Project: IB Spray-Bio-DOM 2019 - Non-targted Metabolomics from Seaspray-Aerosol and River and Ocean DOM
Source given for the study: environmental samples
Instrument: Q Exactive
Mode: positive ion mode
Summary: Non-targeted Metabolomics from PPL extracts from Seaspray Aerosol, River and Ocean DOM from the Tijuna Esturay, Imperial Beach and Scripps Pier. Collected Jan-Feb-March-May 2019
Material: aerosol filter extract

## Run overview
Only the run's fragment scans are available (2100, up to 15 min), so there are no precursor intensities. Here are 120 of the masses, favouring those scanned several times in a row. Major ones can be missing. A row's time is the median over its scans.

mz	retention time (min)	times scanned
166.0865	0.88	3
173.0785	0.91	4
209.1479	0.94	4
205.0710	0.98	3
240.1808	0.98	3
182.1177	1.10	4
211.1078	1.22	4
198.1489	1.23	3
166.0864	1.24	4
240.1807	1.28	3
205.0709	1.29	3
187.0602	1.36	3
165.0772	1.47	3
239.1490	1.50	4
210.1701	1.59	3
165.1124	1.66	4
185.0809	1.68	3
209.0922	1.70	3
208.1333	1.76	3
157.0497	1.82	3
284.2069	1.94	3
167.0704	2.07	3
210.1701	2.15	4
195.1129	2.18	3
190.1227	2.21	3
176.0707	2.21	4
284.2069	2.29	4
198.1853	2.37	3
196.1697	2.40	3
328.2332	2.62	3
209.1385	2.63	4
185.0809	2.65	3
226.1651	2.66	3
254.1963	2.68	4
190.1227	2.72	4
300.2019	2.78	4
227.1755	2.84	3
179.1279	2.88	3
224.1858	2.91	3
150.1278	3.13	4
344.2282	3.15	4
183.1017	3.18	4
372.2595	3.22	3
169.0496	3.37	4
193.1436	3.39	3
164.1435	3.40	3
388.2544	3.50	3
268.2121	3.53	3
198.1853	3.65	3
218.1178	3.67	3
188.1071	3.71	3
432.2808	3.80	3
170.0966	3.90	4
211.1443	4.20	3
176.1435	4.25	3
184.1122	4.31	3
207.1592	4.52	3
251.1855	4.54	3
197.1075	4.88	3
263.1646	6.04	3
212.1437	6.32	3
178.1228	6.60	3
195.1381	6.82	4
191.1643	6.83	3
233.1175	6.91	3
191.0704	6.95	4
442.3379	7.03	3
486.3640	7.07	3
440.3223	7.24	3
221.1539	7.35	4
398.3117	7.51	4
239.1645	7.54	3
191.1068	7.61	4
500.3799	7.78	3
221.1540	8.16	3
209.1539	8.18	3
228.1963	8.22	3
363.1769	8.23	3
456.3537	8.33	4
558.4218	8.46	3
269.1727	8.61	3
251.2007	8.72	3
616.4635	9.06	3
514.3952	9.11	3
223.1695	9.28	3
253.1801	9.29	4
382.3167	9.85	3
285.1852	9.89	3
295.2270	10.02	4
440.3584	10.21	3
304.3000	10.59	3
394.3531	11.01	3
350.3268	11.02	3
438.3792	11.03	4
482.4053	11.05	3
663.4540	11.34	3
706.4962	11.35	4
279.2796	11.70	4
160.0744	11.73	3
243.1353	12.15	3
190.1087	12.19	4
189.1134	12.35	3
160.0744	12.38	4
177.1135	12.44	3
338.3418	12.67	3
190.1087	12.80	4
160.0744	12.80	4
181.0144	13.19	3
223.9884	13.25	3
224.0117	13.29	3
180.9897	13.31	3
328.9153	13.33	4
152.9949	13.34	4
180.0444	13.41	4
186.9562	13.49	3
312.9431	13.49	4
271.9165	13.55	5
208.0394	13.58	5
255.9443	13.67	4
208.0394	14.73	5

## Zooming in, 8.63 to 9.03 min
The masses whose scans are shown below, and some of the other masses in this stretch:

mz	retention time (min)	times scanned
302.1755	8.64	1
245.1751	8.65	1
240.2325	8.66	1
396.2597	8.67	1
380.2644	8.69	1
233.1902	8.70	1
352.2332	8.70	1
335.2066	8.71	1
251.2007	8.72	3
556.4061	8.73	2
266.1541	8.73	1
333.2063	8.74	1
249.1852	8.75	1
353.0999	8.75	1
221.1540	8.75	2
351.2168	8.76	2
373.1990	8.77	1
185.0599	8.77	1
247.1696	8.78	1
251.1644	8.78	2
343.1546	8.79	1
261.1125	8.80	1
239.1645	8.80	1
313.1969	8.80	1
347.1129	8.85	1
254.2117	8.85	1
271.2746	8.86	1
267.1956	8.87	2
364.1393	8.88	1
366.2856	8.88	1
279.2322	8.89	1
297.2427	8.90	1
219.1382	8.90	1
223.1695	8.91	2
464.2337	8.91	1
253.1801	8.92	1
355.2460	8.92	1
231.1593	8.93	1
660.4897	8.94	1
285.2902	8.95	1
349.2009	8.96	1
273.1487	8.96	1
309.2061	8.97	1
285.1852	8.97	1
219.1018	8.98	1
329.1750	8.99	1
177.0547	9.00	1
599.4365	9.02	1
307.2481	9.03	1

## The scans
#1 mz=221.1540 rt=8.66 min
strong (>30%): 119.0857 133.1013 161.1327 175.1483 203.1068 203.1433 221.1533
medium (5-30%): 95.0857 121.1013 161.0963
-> Assigned product ions: 203.1433 C14H19O+, 175.1483 C13H19+, 119.0857 C9H11+. The ion is C14H21O2+. Estimated probability 0.99.

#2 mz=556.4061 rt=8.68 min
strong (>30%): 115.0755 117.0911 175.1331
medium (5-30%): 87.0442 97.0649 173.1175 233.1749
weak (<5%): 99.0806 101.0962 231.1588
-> Assigned ions: 175.1331 C9H19O3+, 117.0911 C6H13O2+, 115.0755 C6H11O2+, 97.0649 C6H9O+. C27H58NO10+; most likely C27H54O10 as [M+NH4]+. No structure assigned. Estimated probability 0.97.

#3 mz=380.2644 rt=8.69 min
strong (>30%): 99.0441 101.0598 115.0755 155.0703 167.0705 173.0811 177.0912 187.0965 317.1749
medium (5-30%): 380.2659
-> Tentative formulas, best first: C18H38NO7+, score 0.69. Top candidate: [M+NH4]+ of C18H34O7. Under C18H38NO7+: fragment formulas: 173.0811 C8H13O4+, 167.0705 C9H11O3+.

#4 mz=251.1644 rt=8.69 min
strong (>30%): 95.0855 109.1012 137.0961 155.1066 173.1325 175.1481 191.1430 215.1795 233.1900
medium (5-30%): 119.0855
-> Precursor loses C2H4O2 to 191.1430. Fragment formulas: 191.1430 C13H19O+, 155.1066 C9H15O2+, 137.0961 C9H13O+, 95.0855 C7H11+. C15H23O3+; most likely C15H22O3 as [M+H]+. No structure assigned. Estimated probability 0.75.

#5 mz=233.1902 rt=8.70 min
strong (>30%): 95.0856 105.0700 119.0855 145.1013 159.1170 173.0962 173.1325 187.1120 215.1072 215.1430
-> Assigned ions: 173.1325 C13H17+, 145.1013 C11H13+, 119.0855 C9H11+. The ion is C16H25O+. Estimated probability 1.00.

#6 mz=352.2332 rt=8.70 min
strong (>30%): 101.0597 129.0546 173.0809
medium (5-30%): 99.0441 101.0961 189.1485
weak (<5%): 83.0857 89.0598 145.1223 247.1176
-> Assigned product ions: 189.1485 C10H21O3+, 173.0809 C8H13O4+, 129.0546 C6H9O3+, 101.0961 C6H13O+, 101.0597 C5H9O2+, 99.0441 C5H7O2+. C16H34NO7+; most likely C16H30O7 as [M+NH4]+. No structure assigned. Estimated probability 0.98.
Structure candidates for C16H30O7 [M+NH4]+, most likely first:
- 18% CCCCOCCOCCOCCOC(=O)CCCC(=O)OC (in silico)
- 82% none of these

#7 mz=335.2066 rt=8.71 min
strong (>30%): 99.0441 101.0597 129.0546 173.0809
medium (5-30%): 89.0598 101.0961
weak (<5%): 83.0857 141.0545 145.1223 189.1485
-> Comes out with scan 6, and the two masses fit one molecule, C16H30O7, as [M+NH4]+ there and [M+H]+ here. So this ion is probably C16H31O7+.
Structure candidates for C16H30O7 [M+H]+, most likely first:
- 15% CCCCOCCOCCOCCOC(=O)CCCC(=O)OC (in silico)
- 85% none of these

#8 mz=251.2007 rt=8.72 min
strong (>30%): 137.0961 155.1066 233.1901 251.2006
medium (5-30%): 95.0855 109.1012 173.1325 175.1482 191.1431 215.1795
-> Fragment formulas: 233.1901 C16H25O+, 191.1431 C13H19O+, 175.1482 C13H19+, 155.1066 C9H15O2+, 137.0961 C9H13O+, 95.0855 C7H11+. The ion is C16H27O2+. Estimated probability 1.00.

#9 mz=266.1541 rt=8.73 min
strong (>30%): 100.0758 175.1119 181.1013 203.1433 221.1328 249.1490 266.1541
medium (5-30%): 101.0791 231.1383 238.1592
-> Precursor loses CO to 238.1592, CH3NO to 221.1328. Peaks explained: 221.1328 C17H17+, 181.1013 C14H13+, 175.1119 C12H15O+. C18H20NO+; most likely C18H19NO as [M+H]+. No structure assigned. Estimated probability 0.84.

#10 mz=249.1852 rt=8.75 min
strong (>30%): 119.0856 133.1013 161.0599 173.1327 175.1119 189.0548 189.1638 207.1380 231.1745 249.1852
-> Precursor loses H2O to 231.1745, C3H6 to 207.1380, C2H4O2 to 189.1638. Peaks explained: 231.1745 C16H23O+, 189.1638 C14H21+, 175.1119 C12H15O+, 133.1013 C10H13+. C16H25O2+; most likely C16H24O2 as [M+H]+. No structure assigned. Estimated probability 0.72.

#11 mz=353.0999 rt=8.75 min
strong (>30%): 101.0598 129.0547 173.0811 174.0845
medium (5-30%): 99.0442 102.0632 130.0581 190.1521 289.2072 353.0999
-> Fragments with one fitting formula: 173.0811 C8H13O4+, 129.0547 C6H9O3+, 101.0598 C5H9O2+, 99.0442 C5H7O2+.

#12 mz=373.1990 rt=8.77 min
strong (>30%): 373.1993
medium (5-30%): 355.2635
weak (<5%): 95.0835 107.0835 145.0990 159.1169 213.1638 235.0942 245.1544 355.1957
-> Fragments: 235.0942 C11H16NaO4+, 213.1638 C16H21+. C20H30NaO5+; most likely C20H30O5 as [M+Na]+. No structure assigned.

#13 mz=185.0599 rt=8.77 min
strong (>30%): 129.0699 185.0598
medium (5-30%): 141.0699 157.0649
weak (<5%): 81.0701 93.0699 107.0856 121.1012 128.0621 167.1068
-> Fragments: 157.0649 C11H9O+, 141.0699 C11H9+, 129.0699 C10H9+. The ion is C12H9O2+. Estimated probability 1.00.

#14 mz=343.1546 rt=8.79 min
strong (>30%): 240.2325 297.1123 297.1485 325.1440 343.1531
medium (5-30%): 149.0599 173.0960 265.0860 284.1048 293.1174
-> Assigned product ions: 325.1440 C20H21O4+, 297.1123 C18H17O4+. C20H23O5+; most likely C20H22O5 as [M+H]+. No structure assigned. Estimated probability 1.00. Class: 2-arylbenzofuran flavonoids.
Structure candidates for C20H22O5 [M+H]+, most likely first:
- 15% COc1cc(-c2oc3c(OC)cc(CCCO)cc3c2C)ccc1O (in silico)
- 85% none of these

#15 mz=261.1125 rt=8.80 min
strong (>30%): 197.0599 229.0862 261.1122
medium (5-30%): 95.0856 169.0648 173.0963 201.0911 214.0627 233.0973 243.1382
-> Assigned ions: 229.0862 C14H13O3+, 201.0911 C13H13O2+, 197.0599 C13H9O2+, 173.0963 C12H13O+, 169.0648 C12H9O+, 95.0856 C7H11+. The ion is C15H17O4+. Estimated probability 1.00.

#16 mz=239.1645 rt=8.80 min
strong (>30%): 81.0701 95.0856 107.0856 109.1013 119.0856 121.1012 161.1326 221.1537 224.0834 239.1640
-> Precursor loses H2O to 221.1537. Assigned ions: 221.1537 C14H21O2+, 109.1013 C8H13+, 95.0856 C7H11+, 81.0701 C6H9+. The ion is C14H23O3+. Estimated probability 0.99.

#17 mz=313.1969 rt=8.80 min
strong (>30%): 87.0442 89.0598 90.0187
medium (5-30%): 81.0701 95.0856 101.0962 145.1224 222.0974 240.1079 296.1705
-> Precursor loses NH3 to 296.1705. Fragments with one fitting formula: 145.1224 C8H17O2+, 101.0962 C6H13O+, 95.0856 C7H11+, 89.0598 C4H9O2+, 87.0442 C4H7O2+. Possible markers: 89.0598 (polyethylene glycol unit). Tentative formulas, best first: C12H29N2O7+, score 0.21.

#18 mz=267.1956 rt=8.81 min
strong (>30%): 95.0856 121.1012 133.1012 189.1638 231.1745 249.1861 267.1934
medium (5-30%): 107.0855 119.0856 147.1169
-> Precursor loses H2O to 249.1861, 2 H2O to 231.1745. Fragments with one fitting formula: 147.1169 C11H15+, 133.1012 C10H13+, 119.0856 C9H11+, 107.0855 C8H11+, 95.0856 C7H11+.

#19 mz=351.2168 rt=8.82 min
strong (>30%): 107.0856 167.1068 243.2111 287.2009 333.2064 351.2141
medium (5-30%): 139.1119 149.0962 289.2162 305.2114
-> Comes out with scan 12, and together they fit one molecule, C20H30O5, as [M+Na]+ there and [M+H]+ here. So this ion is probably C20H31O5+.

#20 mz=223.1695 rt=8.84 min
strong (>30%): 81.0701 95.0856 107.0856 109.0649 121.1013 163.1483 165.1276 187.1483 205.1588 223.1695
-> Fragment formulas: 205.1588 C14H21O+, 165.1276 C11H17O+. C14H23O2+; most likely C14H22O2 as [M+H]+. No structure assigned. Estimated probability 0.73.

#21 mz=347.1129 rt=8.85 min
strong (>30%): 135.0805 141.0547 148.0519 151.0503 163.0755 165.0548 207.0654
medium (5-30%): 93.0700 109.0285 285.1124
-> Peaks explained: 207.0654 C11H11O4+, 141.0547 C7H9O3+. C18H19O7+; most likely C18H18O7 as [M+H]+. No structure assigned. Estimated probability 0.83.

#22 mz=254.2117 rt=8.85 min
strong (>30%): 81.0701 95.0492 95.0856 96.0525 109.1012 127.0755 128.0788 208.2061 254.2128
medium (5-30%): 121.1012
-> Assigned ions: 127.0755 C7H11O2+, 95.0856 C7H11+, 95.0492 C6H7O+. The ion is C15H28NO2+. Estimated probability 0.97.

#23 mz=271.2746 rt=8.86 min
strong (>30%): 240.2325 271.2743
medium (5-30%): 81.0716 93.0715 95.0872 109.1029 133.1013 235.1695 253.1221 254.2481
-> Precursor loses NH3 to 254.2481, CH5N to 240.2325. [M+H]+ of C16H34N2O; a weak lead is N-[3-(methylamino)propyl]dodecanamide, CCCCCCCCCCCC(=O)NCCCNC or something close to it. A better scan would help confirm this. Estimated probability 0.61.

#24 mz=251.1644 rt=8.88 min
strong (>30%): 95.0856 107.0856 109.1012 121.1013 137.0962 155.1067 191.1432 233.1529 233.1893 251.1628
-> Precursor loses H2O to 233.1529, C2H4O2 to 191.1432. Assigned ions: 233.1529 C15H21O2+, 191.1432 C13H19O+, 155.1067 C9H15O2+, 137.0962 C9H13O+, 109.1012 C8H13+, 95.0856 C7H11+. C15H23O3+; most likely C15H22O3 as [M+H]+. No structure assigned. Estimated probability 0.77.

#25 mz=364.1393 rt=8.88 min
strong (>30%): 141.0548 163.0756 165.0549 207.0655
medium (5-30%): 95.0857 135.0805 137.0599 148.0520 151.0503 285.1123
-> Appears at about the same time as scan 21, and together they fit one molecule, C18H18O7, as [M+H]+ there and [M+NH4]+ here. So this ion is probably C18H22NO7+.

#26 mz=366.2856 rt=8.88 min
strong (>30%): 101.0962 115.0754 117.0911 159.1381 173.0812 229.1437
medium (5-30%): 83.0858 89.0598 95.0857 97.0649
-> Peaks explained: 159.1381 C9H19O2+, 117.0911 C6H13O2+, 115.0754 C6H11O2+, 101.0962 C6H13O+. C18H40NO6+; most likely C18H36O6 as [M+NH4]+. No structure assigned. Estimated probability 0.96.

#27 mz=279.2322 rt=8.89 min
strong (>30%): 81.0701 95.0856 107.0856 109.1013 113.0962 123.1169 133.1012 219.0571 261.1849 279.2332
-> Assigned ions: 107.0856 C8H11+, 95.0856 C7H11+, 81.0701 C6H9+. The ion is C18H31O2+. Estimated probability 1.00.

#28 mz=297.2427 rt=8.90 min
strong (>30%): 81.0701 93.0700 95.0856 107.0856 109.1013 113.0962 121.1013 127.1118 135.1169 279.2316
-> Fragment formulas: 279.2316 C18H31O2+, 81.0701 C6H9+. The ion is C18H33O3+. Estimated probability 1.00.

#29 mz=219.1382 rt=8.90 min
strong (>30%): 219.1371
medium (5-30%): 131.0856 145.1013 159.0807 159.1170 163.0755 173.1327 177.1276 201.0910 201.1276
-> Peaks explained: 201.1276 C14H17O+, 177.1276 C12H17O+, 173.1327 C13H17+, 159.1170 C12H15+. The ion is C14H19O2+. Estimated probability 1.00.

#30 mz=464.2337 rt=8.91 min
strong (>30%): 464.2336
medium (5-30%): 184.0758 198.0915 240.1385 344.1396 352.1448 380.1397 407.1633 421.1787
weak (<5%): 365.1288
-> Tentative formulas, best first: C30H30N3O2+, score 0.77. Top candidate: [M+H]+ of C30H29N3O2. Under C30H30N3O2+: fragment formulas: 380.1397 C24H18N3O2+, 352.1448 C23H18N3O+, 184.0758 C12H10NO+.

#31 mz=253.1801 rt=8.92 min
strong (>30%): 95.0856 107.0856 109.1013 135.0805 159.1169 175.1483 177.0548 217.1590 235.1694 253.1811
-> Fragment formulas: 235.1694 C15H23O2+, 217.1590 C15H21O+, 175.1483 C13H19+, 159.1169 C12H15+, 107.0856 C8H11+, 95.0856 C7H11+. C15H25O3+; most likely C15H24O3 as [M+H]+. No structure assigned. Estimated probability 0.84.
Structure candidates for C15H24O3 [M+H]+, most likely first:
- 8% 7-methylidene-10-oxo-4-propan-2-ylundec-5-enoic acid, C=C(C=CC(CCC(=O)O)C(C)C)CCC(C)=O
- 3% tricinonoic acid, C=C(C=CC(CCC(C)=O)C(C)C)CCC(=O)O
- 89% none of these

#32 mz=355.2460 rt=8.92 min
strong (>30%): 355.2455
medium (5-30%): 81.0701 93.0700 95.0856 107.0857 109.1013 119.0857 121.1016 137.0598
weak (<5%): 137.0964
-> [M+Na]+ of C18H36O5; a weak lead is 11,12,13-trihydroxyoctadecanoic acid, CCCCCC(O)C(O)C(O)CCCCCCCCCC(=O)O or something close to it. Estimated probability 0.50. Class: Fatty Acyls. This ion alone may not settle the call.

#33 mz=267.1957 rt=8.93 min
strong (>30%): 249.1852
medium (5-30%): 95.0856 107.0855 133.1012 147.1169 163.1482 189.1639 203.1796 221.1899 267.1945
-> Fragment formulas: 249.1852 C16H25O2+, 203.1796 C15H23+, 147.1169 C11H15+. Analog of b-Caryophyllene oxide (C=C1CCC2OC2(C)CCC2C1CC2(C)C); mass difference +46.0055, +CH2O2. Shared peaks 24, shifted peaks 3. Ion C16H27O3+, neutral C16H26O3. Treat the relationship as a lead only.

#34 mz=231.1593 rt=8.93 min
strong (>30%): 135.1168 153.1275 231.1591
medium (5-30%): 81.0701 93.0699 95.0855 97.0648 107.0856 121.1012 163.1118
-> Peaks explained: 153.1275 C10H17O+, 135.1168 C10H15+. [M+H]+ of C12H22O4; a weak lead is 11-methoxy-11-oxoundecanoic acid, COC(=O)CCCCCCCCCC(=O)O or something close to it. Estimated probability 0.51.
Structure candidates for C12H22O4 [M+H]+, most likely first:
- 16% 11-methoxy-11-oxoundecanoic acid, COC(=O)CCCCCCCCCC(=O)O
- 13% Dodecanedioic acid, O=C(O)CCCCCCCCCCC(=O)O
- 71% none of these

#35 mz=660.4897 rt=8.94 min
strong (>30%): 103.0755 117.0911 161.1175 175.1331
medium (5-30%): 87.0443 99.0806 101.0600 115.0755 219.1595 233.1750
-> Assigned product ions: 161.1175 C8H17O3+, 117.0911 C6H13O2+, 103.0755 C5H11O2+. C32H70NO12+; most likely C32H66O12 as [M+NH4]+. No structure assigned. Estimated probability 0.98.
Structure candidates for C32H66O12 [M+NH4]+, most likely first:
- 8% CC(O)COC(C)COC(C)COC(C)COC(C)COC(C)COC(C)COC(C)COC(C)COC(C)COCCO (in silico)
- 6% CC(CO)OCC(C)OCC(C)OCC(C)OCC(C)OCC(C)OCC(C)OCC(C)OCC(C)OCC(C)OCCO (in silico)
- 4% CCOCC(O)COC(C)COC(C)COC(C)COC(C)COC(C)COC(C)COC(C)COC(C)COC(C)CO
- 82% none of these

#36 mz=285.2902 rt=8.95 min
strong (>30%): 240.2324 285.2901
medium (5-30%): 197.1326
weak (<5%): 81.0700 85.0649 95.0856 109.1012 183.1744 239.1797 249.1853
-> Precursor loses C2H7N to 240.2324. [M+H]+ of C17H36N2O; probably N-[3-(Dimethylamino)propyl]dodecanamide, CCCCCCCCCCCC(=O)NCCCN(C)C or a near isomer. Estimated probability 0.76.
Structure candidates for C17H36N2O [M+H]+, most likely first:
- 46% N-[3-(Dimethylamino)propyl]dodecanamide, CCCCCCCCCCCC(=O)NCCCN(C)C
- 54% none of these

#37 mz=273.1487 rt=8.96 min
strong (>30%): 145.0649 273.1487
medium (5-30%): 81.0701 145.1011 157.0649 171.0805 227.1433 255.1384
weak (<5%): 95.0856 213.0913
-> Fragment formulas: 227.1433 C16H19O+, 145.0649 C10H9O+. C17H21O3+; most likely C17H20O3 as [M+H]+. No structure assigned. Estimated probability 0.85. Class: Prenol lipids.
Structure candidates for C17H20O3 [M+H]+, most likely first:
- 53% CC1(C(=O)O)CCCC2(C)c3ccccc3C(=O)CC12
- 7% CC1(C(=O)O)CCCC2(C)c3ccccc3CC(=O)C12
- 40% none of these

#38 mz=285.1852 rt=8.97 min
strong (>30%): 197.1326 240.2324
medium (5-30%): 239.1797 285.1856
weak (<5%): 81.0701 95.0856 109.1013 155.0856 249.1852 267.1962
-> Precursor loses CH2O2 to 239.1797. Fragments: 239.1797 C18H23+, 197.1326 C15H17+, 95.0856 C7H11+. Tentative composition C19H25O2+.

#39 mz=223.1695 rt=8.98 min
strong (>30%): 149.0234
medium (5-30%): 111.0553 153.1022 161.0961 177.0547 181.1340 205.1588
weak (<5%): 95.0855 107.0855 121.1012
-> Assigned ions: 205.1588 C14H21O+, 161.0961 C11H13O+, 107.0855 C8H11+. The ion is C14H23O2+. Much of the strong signal is not assigned to this ion.

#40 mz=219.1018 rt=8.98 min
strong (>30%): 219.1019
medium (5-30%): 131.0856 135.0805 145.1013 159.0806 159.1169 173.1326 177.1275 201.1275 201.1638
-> Precursor loses C2H4O2 to 159.0806, C2H2O3 to 145.1013. Fragment formulas: 145.1013 C11H13+, 135.0805 C9H11O+. The ion is C13H15O3+. Estimated probability 1.00.

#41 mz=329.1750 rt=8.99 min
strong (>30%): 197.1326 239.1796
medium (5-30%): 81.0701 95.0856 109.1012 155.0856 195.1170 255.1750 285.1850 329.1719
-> Assigned product ions: 285.1850 C19H25O2+, 239.1796 C18H23+, 197.1326 C15H17+, 155.0856 C12H11+, 95.0856 C7H11+, 81.0701 C6H9+. The ion is C20H25O4+. Estimated probability 0.99.

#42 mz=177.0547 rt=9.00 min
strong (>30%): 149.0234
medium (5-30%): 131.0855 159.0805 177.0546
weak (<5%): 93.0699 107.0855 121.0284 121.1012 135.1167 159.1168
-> The ion is C10H9O3+. Estimated probability 0.96.
Structure candidates for C10H10O4 [M+H-H2O]+, most likely first:
- 19% Monoethyl phthalate, CCOC(=O)c1ccccc1C(=O)O
- 81% none of these

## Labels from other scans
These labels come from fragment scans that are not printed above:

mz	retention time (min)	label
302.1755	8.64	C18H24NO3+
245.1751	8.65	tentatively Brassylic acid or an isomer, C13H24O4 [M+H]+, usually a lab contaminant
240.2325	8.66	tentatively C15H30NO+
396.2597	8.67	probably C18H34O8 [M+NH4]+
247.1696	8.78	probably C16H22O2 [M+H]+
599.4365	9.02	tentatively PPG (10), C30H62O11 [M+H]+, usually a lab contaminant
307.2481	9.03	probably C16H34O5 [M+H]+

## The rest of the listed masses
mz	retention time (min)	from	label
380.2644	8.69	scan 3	no label
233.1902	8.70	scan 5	C16H25O+
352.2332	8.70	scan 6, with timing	probably [M+NH4]+ of the molecule that gives 335.2066 (C16H30O7)
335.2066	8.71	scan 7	probably C16H30O7 [M+H]+
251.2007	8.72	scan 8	C16H27O2+
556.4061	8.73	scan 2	probably C27H54O10 [M+NH4]+
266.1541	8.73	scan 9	probably C18H19NO [M+H]+
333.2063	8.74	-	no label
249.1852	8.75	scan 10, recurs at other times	probably C16H24O2 [M+H]+ (perhaps background, or a peak's tail)
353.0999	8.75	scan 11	no label
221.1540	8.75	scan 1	C14H21O2+
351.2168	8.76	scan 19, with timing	probably [M+H]+ of the molecule that gives 373.1990 (C20H30O5)
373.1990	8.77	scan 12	probably C20H30O5 [M+Na]+
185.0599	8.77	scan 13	C12H9O2+
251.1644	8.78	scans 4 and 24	probably C15H22O3 [M+H]+
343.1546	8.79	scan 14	probably C20H22O5 [M+H]+
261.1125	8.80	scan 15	C15H17O4+
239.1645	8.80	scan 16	C14H23O3+
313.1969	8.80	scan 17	no label
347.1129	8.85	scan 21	probably C18H18O7 [M+H]+
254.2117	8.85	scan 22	C15H28NO2+
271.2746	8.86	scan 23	tentatively N-[3-(methylamino)propyl]dodecanamide or an isomer, C16H34N2O [M+H]+, usually a lab contaminant
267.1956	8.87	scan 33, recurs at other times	C16H27O3+ (perhaps background, or a peak's tail)
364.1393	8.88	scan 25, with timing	probably [M+NH4]+ of the molecule that gives 347.1129 (C18H18O7)
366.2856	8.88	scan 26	probably C18H36O6 [M+NH4]+
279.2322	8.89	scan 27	C18H31O2+
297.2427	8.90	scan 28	C18H33O3+
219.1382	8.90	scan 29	C14H19O2+
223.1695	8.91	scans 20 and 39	probably C14H22O2 [M+H]+
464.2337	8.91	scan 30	no label
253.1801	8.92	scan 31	probably C15H24O3 [M+H]+
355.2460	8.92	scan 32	tentatively 11,12,13-trihydroxyoctadecanoic acid or an isomer, C18H36O5 [M+Na]+
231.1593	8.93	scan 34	tentatively 11-methoxy-11-oxoundecanoic acid or an isomer, C12H22O4 [M+H]+
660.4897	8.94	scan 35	probably C32H66O12 [M+NH4]+
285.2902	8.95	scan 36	likely N-[3-(Dimethylamino)propyl]dodecanamide or an isomer, C17H36N2O [M+H]+, usually a lab contaminant
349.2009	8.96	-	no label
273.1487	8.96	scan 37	probably C17H20O3 [M+H]+
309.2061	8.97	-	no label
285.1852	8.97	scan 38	tentatively C19H25O2+
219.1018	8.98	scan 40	C13H15O3+
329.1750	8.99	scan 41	C20H25O4+
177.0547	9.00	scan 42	C10H9O3+

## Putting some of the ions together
- At 8.71 min, 2 masses probably come from one molecule, C16H30O7: 335.2066 [M+H]+ and 352.2332 [M+NH4]+.
- At 8.77 min, 2 masses probably come from one molecule, C20H30O5: 373.1990 [M+Na]+ and 351.2168 [M+H]+.
- At 8.85 min, 2 masses probably come from one molecule, C18H18O7: 347.1129 [M+H]+ and 364.1393 [M+NH4]+.